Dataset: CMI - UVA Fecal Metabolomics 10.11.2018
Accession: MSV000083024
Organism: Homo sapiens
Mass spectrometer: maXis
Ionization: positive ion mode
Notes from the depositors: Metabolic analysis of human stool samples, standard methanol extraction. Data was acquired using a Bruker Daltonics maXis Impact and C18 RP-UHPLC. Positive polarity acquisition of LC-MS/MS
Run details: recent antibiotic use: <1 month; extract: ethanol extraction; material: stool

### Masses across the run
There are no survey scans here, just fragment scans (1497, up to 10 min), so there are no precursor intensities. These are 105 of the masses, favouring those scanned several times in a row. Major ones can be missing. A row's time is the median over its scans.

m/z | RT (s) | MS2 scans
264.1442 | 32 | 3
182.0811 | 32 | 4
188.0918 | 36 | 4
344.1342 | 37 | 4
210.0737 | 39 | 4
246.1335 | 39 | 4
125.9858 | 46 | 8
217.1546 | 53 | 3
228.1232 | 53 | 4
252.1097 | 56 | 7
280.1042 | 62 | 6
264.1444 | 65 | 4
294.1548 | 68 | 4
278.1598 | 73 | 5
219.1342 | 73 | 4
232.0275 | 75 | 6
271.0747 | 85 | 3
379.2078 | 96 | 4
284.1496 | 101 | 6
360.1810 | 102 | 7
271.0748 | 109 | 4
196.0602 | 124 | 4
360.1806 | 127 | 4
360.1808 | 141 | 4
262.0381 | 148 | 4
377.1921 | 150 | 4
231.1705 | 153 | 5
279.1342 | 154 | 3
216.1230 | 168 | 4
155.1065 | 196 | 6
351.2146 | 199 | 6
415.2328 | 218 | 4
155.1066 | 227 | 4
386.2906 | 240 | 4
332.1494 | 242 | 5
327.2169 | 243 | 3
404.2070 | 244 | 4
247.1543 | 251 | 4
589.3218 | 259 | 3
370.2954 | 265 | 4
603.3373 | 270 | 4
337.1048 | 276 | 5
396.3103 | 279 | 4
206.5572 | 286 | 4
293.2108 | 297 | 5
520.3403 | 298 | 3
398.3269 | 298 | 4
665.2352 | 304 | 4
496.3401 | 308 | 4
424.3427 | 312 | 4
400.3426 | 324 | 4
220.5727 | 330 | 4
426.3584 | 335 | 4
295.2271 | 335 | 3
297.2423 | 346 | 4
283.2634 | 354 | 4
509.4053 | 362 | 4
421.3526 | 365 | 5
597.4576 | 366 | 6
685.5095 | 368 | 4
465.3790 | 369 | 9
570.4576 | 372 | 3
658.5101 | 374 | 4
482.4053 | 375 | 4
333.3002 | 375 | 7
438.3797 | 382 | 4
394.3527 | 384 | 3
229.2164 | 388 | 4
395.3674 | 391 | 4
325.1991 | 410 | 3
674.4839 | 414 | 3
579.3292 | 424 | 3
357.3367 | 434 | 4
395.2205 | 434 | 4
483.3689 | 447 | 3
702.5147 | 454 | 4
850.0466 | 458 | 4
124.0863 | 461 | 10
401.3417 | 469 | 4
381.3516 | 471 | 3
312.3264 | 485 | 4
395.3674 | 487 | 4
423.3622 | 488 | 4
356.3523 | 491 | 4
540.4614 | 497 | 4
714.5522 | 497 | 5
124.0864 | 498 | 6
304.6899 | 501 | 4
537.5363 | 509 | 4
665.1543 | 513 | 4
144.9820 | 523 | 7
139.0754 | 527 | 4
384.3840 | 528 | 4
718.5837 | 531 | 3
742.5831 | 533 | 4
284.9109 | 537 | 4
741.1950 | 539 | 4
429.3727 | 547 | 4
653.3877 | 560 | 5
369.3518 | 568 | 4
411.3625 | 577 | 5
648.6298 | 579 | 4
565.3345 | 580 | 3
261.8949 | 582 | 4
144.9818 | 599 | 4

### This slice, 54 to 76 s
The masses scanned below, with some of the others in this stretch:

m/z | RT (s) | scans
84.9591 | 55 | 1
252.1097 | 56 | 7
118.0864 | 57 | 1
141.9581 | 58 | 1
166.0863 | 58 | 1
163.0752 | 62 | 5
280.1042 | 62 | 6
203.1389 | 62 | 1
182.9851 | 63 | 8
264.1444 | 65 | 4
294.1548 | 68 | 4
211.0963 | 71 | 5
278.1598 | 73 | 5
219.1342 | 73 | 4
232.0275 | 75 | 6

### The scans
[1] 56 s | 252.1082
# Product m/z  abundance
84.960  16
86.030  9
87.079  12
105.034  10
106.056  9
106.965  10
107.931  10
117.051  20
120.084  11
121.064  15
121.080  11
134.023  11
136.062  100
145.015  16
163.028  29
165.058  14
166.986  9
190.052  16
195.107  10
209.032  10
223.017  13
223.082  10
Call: Ion C10H14N5O3+, likely [M+H]+ of C10H13N5O3; structure open. This scan alone may not settle the call.
Peaks: m/z 105.034 C7H5O+ (C3H9N5O2 lost); m/z 134.023 C7H4NO2+ (C3H10N4O lost); m/z 136.062 C5H6N5+ (C5H8O3 lost); m/z 223.082 C9H11N4O3+ (CH3N lost)
Structure candidates for C10H13N5O3 [M+H]+, most likely first: cordycepin, Nc1ncnc2c1ncn2C1OC(CO)CC1O (0.22); 5'-deoxyadenosine, CC1OC(n2cnc3c(N)ncnc32)C(O)C1O (0.05); Deoxyadenosine, Nc1ncnc2c1ncn2C1CC(O)C(CO)O1 (0.04); something else (0.69)

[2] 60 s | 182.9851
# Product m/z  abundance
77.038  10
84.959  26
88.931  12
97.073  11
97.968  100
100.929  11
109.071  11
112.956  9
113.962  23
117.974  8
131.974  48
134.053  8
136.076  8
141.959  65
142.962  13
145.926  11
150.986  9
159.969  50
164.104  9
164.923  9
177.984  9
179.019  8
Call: Reads as inorganic or metal-containing ion.

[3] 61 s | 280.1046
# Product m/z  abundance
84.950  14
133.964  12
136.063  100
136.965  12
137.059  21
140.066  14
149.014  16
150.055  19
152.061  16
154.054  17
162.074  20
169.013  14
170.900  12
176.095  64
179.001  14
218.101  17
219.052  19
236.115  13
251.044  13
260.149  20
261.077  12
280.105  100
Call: Mass differences fit CO2 to 236.115. No formula scored well. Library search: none.

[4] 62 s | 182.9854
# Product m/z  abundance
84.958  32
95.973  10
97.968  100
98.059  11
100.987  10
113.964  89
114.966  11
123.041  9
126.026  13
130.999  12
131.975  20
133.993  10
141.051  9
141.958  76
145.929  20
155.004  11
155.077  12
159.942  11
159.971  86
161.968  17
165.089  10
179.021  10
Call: Reads as inorganic or metal-containing ion. This scan alone may not settle the call.

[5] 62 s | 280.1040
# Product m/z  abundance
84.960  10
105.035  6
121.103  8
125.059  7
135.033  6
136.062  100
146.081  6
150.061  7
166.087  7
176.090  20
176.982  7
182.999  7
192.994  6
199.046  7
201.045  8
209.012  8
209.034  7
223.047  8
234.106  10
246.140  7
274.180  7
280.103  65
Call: Ion formula probably C11H14N5O4+.
Peaks: m/z 125.059 C7H9O2+ (C4H5N5O2 lost); m/z 136.062 C5H6N5+ (C6H8O4 lost); m/z 166.087 C9H12NO2+ (C2H2N4O2 lost); m/z 199.046 C6H7N4O4+ (C5H7N lost); m/z 223.047 C8H7N4O4+ (C3H7N lost); m/z 280.103 C11H14N5O4+ precursor
Structure candidates for C11H13N5O4 [M+H]+, most likely first: decoyinine, C=C1OC(CO)(n2cnc3c(N)ncnc32)C(O)C1O (0.26); Nc1ncnc2c1ncn2C1OC2(CO)COC1C2O (0.03); something else (0.71)

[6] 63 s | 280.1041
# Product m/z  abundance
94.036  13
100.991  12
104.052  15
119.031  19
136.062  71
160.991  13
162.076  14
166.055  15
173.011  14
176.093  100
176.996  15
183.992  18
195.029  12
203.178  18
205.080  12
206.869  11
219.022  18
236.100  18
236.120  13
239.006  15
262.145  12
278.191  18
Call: No formula scored well. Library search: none.

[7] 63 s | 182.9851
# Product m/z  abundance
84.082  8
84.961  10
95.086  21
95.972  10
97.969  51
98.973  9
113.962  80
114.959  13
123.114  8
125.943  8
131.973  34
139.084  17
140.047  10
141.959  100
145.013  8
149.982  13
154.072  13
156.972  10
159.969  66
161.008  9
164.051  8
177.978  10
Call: Reads as inorganic or metal-containing ion. This scan alone may not settle the call.

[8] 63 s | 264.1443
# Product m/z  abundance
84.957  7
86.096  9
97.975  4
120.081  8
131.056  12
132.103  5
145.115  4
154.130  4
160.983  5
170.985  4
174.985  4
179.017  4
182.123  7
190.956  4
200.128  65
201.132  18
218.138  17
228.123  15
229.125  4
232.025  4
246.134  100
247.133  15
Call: The ion is C11H22NO6+. This scan alone may not settle the call.

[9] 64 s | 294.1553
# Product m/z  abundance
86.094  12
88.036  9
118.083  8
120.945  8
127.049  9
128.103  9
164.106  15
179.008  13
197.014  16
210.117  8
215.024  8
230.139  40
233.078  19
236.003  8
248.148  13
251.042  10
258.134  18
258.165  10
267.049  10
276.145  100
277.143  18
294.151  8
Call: Ion formula probably C12H24NO7+.

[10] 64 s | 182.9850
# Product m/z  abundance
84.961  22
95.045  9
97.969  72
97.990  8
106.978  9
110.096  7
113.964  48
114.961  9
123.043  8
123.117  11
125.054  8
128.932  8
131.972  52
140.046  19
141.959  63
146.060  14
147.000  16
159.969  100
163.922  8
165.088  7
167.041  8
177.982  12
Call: Reads as inorganic or metal-containing ion.

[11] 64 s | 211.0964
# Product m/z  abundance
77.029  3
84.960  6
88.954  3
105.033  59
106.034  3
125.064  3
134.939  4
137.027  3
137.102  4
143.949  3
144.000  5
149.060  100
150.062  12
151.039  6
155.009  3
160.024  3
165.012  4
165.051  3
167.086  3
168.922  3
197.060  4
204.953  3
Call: Ion C11H15O4+, likely [M+H]+ of C11H14O4; structure open. This scan alone may not settle the call.
Peaks: m/z 105.033 C7H5O+ (C4H10O3 lost); m/z 149.060 C9H9O2+ (C2H6O2 lost); m/z 151.039 C8H7O3+ (C3H8O lost)
Structure candidates for C11H14O4 [M+H]+, most likely first: 2-(2-Hydroxyethoxy)ethyl benzoate, O=C(OCCOCCO)c1ccccc1 (0.39); 2-(methoxymethoxy)ethyl benzoate, COCOCCOC(=O)c1ccccc1 (0.04); something else (0.57)

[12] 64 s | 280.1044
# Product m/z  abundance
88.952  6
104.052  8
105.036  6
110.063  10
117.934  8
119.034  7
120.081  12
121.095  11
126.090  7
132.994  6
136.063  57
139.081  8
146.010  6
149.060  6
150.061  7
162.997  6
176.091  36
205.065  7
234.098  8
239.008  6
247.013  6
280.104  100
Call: Ion formula probably C11H14N5O4+.

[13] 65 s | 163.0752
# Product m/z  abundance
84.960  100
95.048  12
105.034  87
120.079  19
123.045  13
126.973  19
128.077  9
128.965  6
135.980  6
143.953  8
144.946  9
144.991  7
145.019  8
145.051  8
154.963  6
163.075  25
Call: Fragments with one fitting formula: 123.045 C7H7O2+. No formula scored well. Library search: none.

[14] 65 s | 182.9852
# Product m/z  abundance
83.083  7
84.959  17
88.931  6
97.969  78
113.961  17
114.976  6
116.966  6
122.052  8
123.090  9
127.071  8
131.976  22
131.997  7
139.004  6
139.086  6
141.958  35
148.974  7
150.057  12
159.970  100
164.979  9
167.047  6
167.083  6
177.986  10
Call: Reads as inorganic or metal-containing ion.

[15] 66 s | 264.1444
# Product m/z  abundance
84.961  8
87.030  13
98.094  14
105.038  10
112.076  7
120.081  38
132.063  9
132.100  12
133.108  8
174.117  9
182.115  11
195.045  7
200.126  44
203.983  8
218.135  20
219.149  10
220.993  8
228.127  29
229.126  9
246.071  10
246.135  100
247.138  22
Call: The ion is C11H22NO6+. This scan alone may not settle the call.

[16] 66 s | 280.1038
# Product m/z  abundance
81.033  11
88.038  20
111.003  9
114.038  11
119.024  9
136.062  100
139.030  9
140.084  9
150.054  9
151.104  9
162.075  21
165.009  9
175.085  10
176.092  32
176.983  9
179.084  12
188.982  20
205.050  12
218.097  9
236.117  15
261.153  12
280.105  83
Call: Ion formula probably C11H14N5O4+.
Peaks: m/z 81.033 C5H5O+ (C6H9N5O3 lost); m/z 136.062 C5H6N5+ (C6H8O4 lost); m/z 150.054 C8H8NO2+ (C3H6N4O2 lost); m/z 280.105 C11H14N5O4+ precursor
Structure candidates for C11H13N5O4 [M+H]+, most likely first: decoyinine, C=C1OC(CO)(n2cnc3c(N)ncnc32)C(O)C1O (0.22); something else (0.78)

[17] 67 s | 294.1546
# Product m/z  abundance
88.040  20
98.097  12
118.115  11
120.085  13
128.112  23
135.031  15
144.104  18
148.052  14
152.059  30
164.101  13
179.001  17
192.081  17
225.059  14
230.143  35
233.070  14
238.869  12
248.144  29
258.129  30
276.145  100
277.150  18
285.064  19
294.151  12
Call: Ion formula probably C12H24NO7+. Much of the strong signal is not assigned to this ion.

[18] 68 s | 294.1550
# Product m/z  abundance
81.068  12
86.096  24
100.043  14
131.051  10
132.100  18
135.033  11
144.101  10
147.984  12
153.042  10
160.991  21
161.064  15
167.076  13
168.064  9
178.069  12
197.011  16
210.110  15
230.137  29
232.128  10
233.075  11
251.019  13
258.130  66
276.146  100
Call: Ion formula probably C12H24NO7+.

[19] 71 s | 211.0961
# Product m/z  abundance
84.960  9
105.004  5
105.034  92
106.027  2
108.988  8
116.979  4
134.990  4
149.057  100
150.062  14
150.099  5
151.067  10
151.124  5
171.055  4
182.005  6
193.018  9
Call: The ion is C11H15O4+. This scan alone may not settle the call. Much of the strong signal is not assigned to this ion.

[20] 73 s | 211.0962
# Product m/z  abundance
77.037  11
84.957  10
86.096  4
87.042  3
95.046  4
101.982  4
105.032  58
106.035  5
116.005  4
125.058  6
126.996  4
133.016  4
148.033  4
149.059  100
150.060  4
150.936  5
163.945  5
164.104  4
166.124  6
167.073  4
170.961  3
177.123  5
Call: Likely 2-(2-Hydroxyethoxy)ethyl benzoate, O=C(OCCOCCO)c1ccccc1 (C11H14O4, [M+H]+). Class: Benzene and substituted derivatives. This scan alone may not settle the call.
Peaks: m/z 149.059 C9H9O2+ (C2H6O2 lost)
Structure candidates for C11H14O4 [M+H]+, most likely first: 2-(2-Hydroxyethoxy)ethyl benzoate, O=C(OCCOCCO)c1ccccc1 (0.77); something else (0.23)

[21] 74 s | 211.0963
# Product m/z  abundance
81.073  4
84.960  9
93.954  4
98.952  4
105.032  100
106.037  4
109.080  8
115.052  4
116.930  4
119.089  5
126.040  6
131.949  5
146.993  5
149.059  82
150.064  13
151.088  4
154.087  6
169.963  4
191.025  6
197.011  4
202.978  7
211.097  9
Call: The ion is C11H15O4+. This scan alone may not settle the call.

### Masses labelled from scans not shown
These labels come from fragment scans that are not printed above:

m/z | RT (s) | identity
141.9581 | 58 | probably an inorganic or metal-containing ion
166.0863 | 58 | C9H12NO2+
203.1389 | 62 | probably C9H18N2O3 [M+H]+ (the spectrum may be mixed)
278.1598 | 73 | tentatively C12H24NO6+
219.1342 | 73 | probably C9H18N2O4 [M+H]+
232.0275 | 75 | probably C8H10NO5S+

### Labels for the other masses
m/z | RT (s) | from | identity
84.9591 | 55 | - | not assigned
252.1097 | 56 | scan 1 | probably C10H13N5O3 [M+H]+
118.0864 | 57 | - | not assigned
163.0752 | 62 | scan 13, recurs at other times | not assigned (perhaps background, or a peak's tail)
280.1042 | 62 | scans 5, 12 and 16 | tentatively C11H14N5O4+
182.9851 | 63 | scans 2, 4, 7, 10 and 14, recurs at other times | probably an inorganic or metal-containing ion (perhaps background, or a peak's tail)
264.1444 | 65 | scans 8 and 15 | probably C11H22NO6+
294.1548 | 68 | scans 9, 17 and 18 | tentatively C12H24NO7+
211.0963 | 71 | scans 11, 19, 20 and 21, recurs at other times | likely 2-(2-Hydroxyethoxy)ethyl benzoate, C11H14O4 [M+H]+, usually a lab contaminant (perhaps background, or a peak's tail)